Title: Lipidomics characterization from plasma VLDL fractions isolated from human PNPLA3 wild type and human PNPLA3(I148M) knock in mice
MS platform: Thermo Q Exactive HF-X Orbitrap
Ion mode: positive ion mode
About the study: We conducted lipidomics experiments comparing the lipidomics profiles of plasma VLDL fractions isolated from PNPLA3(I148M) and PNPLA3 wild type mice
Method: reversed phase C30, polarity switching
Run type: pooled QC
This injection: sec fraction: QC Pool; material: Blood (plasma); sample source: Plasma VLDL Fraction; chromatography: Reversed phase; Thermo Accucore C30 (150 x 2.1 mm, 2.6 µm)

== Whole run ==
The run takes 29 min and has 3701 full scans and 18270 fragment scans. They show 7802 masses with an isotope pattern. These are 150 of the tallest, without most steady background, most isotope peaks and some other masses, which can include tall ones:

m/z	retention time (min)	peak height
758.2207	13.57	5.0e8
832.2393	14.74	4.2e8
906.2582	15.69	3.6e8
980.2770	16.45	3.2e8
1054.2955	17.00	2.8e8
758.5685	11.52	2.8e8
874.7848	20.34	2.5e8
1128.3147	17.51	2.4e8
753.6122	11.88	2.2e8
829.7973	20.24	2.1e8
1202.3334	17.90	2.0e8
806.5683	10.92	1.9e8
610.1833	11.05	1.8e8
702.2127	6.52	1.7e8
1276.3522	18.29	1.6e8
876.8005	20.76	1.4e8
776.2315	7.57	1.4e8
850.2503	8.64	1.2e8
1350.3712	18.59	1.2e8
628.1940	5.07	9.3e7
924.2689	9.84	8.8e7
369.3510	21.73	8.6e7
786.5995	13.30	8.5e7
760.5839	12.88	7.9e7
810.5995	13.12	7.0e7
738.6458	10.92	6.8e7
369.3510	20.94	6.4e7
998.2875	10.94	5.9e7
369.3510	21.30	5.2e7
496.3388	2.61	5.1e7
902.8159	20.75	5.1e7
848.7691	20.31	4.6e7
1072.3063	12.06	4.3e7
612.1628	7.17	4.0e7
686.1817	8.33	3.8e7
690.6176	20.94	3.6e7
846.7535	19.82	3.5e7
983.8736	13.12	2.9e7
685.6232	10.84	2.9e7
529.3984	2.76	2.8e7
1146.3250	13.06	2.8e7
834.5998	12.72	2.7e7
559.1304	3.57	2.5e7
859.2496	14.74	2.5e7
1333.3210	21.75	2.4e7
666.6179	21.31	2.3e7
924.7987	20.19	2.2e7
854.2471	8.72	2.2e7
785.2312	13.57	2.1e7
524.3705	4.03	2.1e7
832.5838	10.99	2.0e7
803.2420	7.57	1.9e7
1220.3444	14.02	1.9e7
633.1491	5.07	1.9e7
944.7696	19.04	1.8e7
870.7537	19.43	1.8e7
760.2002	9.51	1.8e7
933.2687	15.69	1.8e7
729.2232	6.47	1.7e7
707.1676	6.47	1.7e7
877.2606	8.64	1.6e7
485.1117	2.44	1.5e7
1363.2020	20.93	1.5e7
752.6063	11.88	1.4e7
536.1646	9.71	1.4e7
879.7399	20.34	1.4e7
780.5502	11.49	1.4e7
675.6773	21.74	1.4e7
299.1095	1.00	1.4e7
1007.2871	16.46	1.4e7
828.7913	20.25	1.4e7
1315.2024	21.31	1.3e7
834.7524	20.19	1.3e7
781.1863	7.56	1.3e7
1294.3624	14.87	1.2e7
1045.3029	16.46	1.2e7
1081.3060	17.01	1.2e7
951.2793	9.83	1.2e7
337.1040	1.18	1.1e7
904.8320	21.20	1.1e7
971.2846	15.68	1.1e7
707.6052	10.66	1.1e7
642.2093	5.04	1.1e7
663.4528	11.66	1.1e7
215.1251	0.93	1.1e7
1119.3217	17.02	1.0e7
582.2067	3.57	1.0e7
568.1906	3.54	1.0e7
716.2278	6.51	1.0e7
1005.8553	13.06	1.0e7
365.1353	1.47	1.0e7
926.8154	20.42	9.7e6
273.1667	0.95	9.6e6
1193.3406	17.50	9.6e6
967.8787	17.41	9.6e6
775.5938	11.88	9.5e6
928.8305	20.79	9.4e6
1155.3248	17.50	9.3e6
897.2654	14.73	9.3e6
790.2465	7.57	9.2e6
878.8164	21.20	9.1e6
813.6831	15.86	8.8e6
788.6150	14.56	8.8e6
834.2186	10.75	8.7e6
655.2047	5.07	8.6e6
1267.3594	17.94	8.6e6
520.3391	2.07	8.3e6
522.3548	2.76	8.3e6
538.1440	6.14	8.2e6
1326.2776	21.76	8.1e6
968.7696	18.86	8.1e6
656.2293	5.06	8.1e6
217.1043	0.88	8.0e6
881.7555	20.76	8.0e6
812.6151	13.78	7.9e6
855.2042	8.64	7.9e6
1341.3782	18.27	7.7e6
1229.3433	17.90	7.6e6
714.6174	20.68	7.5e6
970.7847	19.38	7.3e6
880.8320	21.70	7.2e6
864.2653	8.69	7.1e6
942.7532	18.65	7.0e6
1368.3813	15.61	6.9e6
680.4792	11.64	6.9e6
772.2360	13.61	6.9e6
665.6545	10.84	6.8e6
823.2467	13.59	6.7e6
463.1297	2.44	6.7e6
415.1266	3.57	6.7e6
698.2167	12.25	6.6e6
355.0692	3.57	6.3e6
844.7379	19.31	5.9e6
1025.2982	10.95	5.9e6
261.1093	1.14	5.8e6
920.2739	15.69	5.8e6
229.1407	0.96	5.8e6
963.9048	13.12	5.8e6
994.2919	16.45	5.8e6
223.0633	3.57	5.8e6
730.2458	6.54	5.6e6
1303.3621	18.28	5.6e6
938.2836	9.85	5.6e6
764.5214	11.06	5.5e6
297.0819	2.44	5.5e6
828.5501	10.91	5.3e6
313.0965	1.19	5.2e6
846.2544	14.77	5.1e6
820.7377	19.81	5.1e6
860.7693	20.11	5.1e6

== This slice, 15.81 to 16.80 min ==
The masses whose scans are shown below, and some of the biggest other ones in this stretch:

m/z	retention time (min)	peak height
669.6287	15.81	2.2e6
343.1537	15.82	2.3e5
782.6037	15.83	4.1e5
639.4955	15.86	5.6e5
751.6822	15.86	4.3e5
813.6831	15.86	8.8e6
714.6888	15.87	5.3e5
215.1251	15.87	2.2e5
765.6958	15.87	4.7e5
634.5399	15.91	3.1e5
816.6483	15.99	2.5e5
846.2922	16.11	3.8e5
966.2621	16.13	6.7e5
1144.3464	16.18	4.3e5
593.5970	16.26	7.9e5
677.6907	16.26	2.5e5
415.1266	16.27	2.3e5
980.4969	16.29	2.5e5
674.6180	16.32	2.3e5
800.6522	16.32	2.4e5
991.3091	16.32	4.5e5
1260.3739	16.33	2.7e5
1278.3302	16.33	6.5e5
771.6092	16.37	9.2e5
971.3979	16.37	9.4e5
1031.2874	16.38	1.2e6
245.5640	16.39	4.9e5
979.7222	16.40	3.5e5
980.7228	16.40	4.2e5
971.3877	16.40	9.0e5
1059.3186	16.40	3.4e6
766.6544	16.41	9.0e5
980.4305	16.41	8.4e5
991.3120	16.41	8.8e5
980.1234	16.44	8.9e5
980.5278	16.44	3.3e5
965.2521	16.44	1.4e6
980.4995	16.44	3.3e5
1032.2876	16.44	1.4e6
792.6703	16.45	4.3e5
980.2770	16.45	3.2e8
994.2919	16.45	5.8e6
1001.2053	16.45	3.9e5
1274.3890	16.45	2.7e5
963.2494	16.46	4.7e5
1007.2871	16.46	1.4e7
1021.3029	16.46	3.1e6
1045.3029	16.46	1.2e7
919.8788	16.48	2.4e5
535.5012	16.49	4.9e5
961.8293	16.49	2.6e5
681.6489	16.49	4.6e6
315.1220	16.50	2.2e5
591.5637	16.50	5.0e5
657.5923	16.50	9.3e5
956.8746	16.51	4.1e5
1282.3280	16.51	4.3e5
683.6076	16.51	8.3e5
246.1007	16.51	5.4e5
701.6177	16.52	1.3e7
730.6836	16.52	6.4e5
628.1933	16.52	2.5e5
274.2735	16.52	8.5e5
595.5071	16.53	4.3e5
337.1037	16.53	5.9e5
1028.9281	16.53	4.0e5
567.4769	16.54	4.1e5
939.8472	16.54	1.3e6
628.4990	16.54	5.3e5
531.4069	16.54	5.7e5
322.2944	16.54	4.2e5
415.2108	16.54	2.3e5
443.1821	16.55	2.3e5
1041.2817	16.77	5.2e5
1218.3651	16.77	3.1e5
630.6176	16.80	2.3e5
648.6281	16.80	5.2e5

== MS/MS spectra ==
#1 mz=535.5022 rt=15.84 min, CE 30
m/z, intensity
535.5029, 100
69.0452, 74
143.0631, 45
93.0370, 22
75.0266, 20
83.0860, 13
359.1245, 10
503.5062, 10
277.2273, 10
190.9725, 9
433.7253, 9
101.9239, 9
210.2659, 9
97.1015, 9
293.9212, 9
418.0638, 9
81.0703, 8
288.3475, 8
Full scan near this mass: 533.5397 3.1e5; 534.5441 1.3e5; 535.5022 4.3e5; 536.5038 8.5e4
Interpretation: Low-mass fragments fit 97.1015 C7H13+, 83.0860 C6H11+, 81.0703 C6H9+, 69.0452 C3H5N2+. Formula: undetermined. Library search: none.

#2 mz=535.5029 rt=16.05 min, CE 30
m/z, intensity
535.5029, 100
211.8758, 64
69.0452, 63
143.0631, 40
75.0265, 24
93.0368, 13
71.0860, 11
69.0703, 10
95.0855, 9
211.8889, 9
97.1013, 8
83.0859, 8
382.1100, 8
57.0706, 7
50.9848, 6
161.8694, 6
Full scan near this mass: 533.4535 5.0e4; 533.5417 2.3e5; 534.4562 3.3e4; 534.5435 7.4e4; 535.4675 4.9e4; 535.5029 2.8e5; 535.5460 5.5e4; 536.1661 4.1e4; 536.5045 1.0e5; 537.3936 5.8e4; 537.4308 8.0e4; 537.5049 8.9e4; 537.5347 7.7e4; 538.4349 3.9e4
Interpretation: Low-mass fragments fit 97.1013 C7H13+, 95.0855 C7H11+, 83.0859 C6H11+, 71.0860 C5H11+, 69.0703 C5H9+, 69.0452 C3H5N2+. Formula: undetermined. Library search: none.

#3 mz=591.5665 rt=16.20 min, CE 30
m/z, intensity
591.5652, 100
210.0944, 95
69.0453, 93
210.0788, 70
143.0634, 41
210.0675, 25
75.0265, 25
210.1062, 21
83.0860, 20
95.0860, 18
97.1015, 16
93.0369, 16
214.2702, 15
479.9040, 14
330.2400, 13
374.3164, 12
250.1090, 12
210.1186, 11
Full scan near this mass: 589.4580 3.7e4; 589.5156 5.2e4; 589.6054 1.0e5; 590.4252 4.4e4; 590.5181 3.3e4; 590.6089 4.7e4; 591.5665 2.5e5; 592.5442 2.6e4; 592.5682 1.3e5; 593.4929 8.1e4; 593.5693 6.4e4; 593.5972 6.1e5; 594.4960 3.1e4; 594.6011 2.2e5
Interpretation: Low-mass fragments fit 97.1015 C7H13+, 95.0860 C7H11+, 83.0860 C6H11+, 69.0453 C3H5N2+. Formula: undetermined. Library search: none.

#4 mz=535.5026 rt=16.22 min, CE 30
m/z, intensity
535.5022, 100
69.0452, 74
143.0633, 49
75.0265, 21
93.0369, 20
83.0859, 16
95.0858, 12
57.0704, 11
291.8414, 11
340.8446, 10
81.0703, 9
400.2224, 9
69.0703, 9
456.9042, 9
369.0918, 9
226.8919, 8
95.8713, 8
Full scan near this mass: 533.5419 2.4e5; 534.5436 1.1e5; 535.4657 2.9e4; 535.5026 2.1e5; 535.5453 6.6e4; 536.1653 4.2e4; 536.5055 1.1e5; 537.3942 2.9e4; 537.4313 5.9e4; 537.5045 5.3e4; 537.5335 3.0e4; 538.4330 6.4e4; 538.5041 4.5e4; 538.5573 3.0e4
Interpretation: Low-mass fragments fit 95.0858 C7H11+, 83.0859 C6H11+, 81.0703 C6H9+, 69.0703 C5H9+, 69.0452 C3H5N2+, 57.0704 C4H9+. Formula: undetermined. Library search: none.

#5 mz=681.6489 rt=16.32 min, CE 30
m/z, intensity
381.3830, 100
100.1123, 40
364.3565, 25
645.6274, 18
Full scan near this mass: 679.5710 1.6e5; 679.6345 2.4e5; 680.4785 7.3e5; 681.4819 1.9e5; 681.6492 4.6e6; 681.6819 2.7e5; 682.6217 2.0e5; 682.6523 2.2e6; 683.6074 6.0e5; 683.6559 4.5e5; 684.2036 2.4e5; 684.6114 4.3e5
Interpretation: Composition C42H85N2O4+; not identified further.

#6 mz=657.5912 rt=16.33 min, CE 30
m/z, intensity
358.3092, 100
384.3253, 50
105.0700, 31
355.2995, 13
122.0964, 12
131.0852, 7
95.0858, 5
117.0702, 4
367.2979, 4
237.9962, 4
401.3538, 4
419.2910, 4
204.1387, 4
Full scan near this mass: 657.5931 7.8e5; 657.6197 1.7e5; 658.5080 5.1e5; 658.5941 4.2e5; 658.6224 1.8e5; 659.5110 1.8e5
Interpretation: Tentative composition C42H77N2O3+.

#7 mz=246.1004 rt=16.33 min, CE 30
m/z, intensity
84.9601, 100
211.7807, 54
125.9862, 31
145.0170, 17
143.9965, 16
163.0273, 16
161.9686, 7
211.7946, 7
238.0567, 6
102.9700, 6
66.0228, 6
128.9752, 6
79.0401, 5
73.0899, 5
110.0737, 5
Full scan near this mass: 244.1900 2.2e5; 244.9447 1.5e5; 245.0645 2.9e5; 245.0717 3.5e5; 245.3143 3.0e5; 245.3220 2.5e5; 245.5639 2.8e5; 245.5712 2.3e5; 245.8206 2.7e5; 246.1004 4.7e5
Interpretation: Likely calcium adduct ion: CaC9H20NO4+.

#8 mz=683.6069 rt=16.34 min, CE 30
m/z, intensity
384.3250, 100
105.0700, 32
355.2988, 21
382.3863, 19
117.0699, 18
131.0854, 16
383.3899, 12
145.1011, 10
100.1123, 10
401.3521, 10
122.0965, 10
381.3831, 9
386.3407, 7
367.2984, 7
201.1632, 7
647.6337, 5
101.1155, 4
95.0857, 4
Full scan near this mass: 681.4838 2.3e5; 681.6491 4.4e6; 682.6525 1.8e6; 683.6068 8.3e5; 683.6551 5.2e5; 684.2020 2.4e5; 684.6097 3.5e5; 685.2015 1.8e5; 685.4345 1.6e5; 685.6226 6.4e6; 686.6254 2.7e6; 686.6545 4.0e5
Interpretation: Low-mass fragments fit 145.1011 C11H13+, 131.0854 C10H11+, 122.0965 C8H12N+, 117.0699 C9H9+, 105.0700 C8H9+, 100.1123 C6H14N+. Formula: undetermined. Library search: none.

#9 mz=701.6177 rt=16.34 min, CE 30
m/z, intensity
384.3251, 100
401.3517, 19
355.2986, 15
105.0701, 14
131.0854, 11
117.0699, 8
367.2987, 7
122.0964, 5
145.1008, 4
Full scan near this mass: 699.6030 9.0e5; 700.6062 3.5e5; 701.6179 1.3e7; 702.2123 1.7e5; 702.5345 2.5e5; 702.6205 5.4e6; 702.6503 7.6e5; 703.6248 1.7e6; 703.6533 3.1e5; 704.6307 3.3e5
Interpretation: Tentative composition C44H81N2O4+.

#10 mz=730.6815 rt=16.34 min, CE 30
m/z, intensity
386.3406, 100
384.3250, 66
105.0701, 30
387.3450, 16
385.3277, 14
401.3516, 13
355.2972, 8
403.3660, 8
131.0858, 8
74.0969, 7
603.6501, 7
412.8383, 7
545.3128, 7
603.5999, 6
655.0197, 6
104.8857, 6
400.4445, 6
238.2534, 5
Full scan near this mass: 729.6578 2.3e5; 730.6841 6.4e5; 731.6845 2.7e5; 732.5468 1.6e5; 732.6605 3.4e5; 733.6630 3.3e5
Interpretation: Low-mass fragments fit 131.0858 C10H11+, 105.0701 C8H9+, 74.0969 C4H12N+. Formula candidates: C44H93NO4P+, score 0.15. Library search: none.

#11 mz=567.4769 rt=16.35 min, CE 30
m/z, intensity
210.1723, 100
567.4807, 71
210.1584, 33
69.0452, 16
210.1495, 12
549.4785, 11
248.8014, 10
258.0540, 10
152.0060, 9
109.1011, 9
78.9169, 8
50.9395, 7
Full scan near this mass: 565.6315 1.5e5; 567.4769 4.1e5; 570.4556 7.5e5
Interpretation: Low-mass fragments fit 109.1011 C8H13+, 69.0452 C3H5N2+. Formula: undetermined. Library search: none.

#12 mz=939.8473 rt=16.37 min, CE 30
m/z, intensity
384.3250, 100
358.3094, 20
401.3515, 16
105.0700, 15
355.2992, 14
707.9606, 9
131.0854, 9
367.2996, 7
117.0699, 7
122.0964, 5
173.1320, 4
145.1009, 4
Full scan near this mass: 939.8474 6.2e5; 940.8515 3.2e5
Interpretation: Low-mass fragments fit 131.0854 C10H11+, 122.0964 C8H12N+, 117.0699 C9H9+, 105.0700 C8H9+. Formula: undetermined. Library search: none.

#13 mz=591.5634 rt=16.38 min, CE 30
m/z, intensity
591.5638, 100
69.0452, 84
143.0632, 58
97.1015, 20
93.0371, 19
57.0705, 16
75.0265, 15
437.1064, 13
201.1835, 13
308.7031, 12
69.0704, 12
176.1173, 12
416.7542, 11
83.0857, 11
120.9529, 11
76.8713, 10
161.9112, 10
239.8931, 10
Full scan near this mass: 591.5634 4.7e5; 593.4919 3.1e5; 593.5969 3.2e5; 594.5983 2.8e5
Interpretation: Low-mass fragments fit 97.1015 C7H13+, 83.0857 C6H11+, 69.0704 C5H9+, 69.0452 C3H5N2+. Formula: undetermined. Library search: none.

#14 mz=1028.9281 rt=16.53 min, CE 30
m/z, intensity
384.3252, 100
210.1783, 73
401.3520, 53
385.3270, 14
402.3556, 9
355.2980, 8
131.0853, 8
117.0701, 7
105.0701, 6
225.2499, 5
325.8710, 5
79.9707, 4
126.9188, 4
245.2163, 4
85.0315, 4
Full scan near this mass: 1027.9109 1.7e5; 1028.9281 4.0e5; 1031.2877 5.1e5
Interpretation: Low-mass fragments fit 131.0853 C10H11+, 117.0701 C9H9+, 105.0701 C8H9+. Formula: undetermined. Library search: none.

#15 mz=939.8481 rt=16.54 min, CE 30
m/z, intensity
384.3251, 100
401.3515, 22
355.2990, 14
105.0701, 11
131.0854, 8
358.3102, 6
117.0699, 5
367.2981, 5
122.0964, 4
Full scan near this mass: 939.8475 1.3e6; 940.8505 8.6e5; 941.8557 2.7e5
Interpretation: Low-mass fragments fit 131.0854 C10H11+, 117.0699 C9H9+, 105.0701 C8H9+. Formula: undetermined. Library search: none.

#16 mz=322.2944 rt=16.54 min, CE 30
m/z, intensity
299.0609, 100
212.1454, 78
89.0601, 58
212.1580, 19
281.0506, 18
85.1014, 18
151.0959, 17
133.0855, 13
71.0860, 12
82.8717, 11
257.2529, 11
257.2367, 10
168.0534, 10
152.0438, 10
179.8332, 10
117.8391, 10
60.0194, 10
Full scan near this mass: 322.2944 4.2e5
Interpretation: Low-mass fragments fit 89.0601 C4H9O2+, 85.1014 C6H13+, 71.0860 C5H11+. Formula: undetermined. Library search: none.

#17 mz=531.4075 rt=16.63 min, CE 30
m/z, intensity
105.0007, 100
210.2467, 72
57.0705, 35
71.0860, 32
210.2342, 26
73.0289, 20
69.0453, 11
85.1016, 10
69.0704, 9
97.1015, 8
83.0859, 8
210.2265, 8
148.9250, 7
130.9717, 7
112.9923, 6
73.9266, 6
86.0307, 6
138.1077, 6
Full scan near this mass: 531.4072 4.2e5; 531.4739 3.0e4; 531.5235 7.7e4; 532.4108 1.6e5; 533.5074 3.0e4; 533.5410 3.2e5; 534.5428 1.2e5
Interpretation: Low-mass fragments fit 97.1015 C7H13+, 85.1016 C6H13+, 83.0859 C6H11+, 73.0289 C3H5O2+, 71.0860 C5H11+, 69.0704 C5H9+, 69.0453 C3H5N2+. Formula: undetermined. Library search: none.

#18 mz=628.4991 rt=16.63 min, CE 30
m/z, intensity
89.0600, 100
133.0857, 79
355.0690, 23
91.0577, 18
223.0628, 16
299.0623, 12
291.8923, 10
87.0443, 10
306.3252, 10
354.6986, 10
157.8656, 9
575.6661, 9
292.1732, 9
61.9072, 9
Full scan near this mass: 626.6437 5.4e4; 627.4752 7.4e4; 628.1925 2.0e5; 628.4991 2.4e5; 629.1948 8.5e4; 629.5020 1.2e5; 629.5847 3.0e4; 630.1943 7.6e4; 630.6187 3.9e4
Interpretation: [M+NH4]+ of C32H66O10; a weak lead is CCCCCCCCCCCCCCOCCOCCOCCOCCOCCOCCOCCOCCOCCO or something close to it. Class: Organooxygen compounds. A better scan would help confirm this.
Peak assignments: 87.0443 = C4H7O2+ | 89.0600 = C4H9O2+ | 133.0857 = C6H13O3+

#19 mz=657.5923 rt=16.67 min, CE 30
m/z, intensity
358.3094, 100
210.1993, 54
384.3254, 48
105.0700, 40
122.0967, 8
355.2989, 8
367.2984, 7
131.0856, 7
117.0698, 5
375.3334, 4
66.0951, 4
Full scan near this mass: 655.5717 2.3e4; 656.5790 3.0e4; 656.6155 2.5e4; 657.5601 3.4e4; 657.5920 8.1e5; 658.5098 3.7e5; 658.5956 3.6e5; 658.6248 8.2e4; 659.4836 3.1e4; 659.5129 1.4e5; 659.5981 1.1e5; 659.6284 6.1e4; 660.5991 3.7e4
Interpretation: Tentative composition C42H77N2O3+.

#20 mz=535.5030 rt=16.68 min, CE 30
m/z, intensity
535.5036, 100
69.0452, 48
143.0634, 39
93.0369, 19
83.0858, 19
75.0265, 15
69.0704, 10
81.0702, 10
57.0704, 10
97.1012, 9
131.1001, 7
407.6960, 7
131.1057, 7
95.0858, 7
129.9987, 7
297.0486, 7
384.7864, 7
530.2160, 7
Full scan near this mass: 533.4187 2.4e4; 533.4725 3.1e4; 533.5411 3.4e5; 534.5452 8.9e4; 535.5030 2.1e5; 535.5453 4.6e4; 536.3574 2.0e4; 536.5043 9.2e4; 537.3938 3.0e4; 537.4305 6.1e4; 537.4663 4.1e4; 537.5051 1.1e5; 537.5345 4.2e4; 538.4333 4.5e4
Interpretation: Low-mass fragments fit 97.1012 C7H13+, 95.0858 C7H11+, 83.0858 C6H11+, 81.0702 C6H9+, 69.0704 C5H9+, 69.0452 C3H5N2+, 57.0704 C4H9+. Formula: undetermined. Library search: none.

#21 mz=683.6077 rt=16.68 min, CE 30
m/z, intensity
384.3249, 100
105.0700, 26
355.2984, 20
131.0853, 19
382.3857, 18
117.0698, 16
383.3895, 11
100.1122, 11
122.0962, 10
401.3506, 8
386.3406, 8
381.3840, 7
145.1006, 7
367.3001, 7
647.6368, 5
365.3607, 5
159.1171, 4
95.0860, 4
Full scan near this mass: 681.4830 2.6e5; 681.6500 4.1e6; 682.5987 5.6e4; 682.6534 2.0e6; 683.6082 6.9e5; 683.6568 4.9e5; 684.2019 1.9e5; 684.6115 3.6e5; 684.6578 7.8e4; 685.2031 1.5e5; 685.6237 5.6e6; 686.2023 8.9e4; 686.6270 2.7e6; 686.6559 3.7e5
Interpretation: Low-mass fragments fit 131.0853 C10H11+, 122.0962 C8H12N+, 117.0698 C9H9+, 105.0700 C8H9+, 100.1122 C6H14N+. Formula: undetermined. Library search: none.

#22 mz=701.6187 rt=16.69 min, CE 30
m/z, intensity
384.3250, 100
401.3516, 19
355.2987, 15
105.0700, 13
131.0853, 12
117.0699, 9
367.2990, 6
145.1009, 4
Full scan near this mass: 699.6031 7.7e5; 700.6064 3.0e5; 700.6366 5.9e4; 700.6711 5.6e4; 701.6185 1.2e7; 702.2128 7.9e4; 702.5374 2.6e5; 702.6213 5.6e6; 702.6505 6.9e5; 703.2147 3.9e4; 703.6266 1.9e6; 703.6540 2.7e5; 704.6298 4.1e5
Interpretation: Tentative composition C44H81N2O4+. Class: Fatty Acyls.
Structure candidates for C44H80N2O4 [M+H]+, most likely first: 0.51 CCCCCCC(O)CCCCCCCCCCC(=O)NCc1cccc(CNC(=O)CCCCCCCCCCC(O)CCCCCC)c1 | 0.49 not listed
Peak assignments: 105.0700 = C8H9+ | 117.0699 = C9H9+ | 131.0853 = C10H11+ | 145.1009 = C11H13+ | 367.2990 = C26H39O+

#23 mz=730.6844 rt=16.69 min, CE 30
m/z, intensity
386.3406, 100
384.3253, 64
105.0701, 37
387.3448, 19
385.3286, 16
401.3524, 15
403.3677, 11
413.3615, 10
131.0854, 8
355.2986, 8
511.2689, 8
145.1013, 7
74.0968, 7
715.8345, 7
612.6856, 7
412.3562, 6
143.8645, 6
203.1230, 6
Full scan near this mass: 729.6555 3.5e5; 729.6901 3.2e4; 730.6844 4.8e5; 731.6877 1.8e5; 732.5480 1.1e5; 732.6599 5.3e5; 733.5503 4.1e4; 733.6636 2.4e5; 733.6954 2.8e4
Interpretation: Low-mass fragments fit 145.1013 C11H13+, 131.0854 C10H11+, 105.0701 C8H9+, 74.0968 C4H12N+. Formula: undetermined. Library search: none.

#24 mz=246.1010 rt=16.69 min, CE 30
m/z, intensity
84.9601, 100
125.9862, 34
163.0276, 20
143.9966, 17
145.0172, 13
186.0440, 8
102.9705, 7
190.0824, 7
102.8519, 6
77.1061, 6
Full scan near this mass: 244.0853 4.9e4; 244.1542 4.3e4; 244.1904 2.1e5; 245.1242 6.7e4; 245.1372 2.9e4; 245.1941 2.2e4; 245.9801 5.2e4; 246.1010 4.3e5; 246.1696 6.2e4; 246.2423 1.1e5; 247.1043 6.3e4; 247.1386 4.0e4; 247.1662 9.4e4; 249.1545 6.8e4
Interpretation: Likely calcium adduct ion: CaC9H20NO4+.

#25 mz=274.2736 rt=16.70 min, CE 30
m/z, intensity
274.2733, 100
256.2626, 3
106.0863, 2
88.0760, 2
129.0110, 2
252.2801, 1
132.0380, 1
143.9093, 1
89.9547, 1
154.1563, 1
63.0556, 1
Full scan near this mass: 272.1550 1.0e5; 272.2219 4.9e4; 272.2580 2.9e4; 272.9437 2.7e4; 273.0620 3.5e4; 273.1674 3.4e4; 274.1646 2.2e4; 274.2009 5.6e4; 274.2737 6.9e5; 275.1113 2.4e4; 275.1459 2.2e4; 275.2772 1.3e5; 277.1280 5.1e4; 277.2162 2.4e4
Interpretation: Composition C16H36NO2+; not identified further.

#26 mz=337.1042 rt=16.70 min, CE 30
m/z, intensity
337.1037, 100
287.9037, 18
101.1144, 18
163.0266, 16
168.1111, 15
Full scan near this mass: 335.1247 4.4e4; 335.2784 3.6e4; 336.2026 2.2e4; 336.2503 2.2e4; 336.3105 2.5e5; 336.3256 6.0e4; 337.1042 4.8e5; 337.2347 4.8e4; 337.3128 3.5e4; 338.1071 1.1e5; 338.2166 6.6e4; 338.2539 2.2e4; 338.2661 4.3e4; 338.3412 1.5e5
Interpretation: Composition C18H18NaO5+; not identified further. This ion alone may not settle the call.

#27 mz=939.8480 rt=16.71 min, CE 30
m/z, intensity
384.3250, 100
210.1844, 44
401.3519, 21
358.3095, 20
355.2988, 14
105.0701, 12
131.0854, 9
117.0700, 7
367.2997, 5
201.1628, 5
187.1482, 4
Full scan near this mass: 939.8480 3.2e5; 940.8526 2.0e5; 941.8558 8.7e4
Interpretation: Low-mass fragments fit 131.0854 C10H11+, 117.0700 C9H9+, 105.0701 C8H9+. Formula: undetermined. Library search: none.

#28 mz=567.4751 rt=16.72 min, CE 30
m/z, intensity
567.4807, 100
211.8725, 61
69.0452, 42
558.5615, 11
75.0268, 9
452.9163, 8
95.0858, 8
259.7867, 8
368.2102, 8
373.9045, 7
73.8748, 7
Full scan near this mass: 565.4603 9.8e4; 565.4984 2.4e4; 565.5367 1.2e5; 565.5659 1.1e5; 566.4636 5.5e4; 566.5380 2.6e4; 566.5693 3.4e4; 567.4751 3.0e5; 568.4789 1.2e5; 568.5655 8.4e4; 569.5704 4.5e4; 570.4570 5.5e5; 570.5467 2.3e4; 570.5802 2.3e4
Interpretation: Low-mass fragments fit 95.0858 C7H11+, 69.0452 C3H5N2+. Formula: undetermined. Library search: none.

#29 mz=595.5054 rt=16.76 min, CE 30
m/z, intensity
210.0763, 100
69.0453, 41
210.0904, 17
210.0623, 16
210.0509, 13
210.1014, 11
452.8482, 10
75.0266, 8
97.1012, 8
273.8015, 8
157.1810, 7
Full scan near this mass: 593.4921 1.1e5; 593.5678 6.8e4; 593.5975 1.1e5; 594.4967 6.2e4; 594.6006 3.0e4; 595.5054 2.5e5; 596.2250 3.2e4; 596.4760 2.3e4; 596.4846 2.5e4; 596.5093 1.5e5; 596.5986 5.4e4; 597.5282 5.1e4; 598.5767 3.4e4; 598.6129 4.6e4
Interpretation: Low-mass fragments fit 97.1012 C7H13+, 69.0453 C3H5N2+. Formula: undetermined. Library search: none.

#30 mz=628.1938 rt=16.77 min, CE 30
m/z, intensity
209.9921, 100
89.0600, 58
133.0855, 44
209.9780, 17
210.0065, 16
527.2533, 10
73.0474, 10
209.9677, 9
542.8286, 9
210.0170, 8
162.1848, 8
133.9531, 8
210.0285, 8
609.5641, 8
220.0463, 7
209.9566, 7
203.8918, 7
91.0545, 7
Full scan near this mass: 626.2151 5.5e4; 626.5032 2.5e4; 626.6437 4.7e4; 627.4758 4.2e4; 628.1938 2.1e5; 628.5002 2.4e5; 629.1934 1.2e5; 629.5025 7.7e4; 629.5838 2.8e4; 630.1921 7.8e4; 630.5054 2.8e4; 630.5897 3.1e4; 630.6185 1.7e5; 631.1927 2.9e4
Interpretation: Low-mass fragments fit 91.0545 C7H7+, 89.0600 C4H9O2+. Formula: undetermined. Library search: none. The spectrum may be mixed.

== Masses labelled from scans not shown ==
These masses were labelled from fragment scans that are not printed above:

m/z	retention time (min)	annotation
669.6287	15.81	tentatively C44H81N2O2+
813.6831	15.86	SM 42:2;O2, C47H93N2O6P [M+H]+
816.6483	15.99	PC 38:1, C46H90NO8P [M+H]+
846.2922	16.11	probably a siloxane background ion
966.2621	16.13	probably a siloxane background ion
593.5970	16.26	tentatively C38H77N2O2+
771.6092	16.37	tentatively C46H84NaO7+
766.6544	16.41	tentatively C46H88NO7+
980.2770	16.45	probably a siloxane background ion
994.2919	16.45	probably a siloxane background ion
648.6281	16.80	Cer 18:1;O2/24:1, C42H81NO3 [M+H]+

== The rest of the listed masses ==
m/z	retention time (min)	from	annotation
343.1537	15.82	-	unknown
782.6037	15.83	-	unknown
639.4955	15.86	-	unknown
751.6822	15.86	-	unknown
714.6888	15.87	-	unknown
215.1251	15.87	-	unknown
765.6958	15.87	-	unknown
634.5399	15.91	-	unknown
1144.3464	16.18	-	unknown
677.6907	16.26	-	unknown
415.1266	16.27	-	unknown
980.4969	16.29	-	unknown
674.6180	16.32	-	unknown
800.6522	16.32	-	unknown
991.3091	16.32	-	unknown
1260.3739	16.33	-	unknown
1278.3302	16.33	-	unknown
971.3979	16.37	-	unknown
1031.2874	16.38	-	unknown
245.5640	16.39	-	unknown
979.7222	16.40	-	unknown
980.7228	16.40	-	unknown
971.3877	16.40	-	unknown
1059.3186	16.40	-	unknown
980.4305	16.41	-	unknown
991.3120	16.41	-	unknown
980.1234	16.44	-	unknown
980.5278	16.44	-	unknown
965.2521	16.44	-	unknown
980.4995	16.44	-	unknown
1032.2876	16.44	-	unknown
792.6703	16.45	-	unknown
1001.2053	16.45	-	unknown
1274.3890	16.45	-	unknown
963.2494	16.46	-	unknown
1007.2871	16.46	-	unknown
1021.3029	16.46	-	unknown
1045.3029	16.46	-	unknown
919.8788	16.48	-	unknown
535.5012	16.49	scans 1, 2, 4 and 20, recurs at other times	unknown (perhaps background, or a peak's tail)
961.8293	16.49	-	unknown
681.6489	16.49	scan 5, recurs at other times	probably C42H85N2O4+ (perhaps background, or a peak's tail)
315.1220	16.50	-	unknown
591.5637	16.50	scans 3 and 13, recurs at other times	unknown (perhaps background, or a peak's tail)
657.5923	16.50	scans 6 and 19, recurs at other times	tentatively C42H77N2O3+ (perhaps background, or a peak's tail)
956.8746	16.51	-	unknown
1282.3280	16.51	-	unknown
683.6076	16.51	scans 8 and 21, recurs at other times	unknown (perhaps background, or a peak's tail)
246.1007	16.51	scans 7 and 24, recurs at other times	probably a calcium adduct ion (perhaps background, or a peak's tail)
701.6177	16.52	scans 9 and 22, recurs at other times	tentatively C44H81N2O4+ (perhaps background, or a peak's tail)
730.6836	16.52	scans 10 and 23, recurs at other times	unknown (perhaps background, or a peak's tail)
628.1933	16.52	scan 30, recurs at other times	unknown (perhaps background, or a peak's tail)
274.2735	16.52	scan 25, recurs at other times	probably C16H36NO2+ (perhaps background, or a peak's tail)
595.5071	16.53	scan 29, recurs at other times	unknown (perhaps background, or a peak's tail)
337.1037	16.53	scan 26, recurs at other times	probably C18H18NaO5+ (perhaps background, or a peak's tail)
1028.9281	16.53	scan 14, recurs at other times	unknown (perhaps background, or a peak's tail)
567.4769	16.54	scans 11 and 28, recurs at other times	unknown (perhaps background, or a peak's tail)
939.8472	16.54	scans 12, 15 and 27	unknown
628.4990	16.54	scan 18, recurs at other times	tentatively CCCCCCCCCCCCCCOCCOCCOCCOCCOCCOCCOCCOCCOCCO or an isomer, C32H66O10 [M+NH4]+, usually a lab contaminant (perhaps background, or a peak's tail)
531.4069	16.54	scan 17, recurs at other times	unknown (perhaps background, or a peak's tail)
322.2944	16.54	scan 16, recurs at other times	unknown (perhaps background, or a peak's tail)
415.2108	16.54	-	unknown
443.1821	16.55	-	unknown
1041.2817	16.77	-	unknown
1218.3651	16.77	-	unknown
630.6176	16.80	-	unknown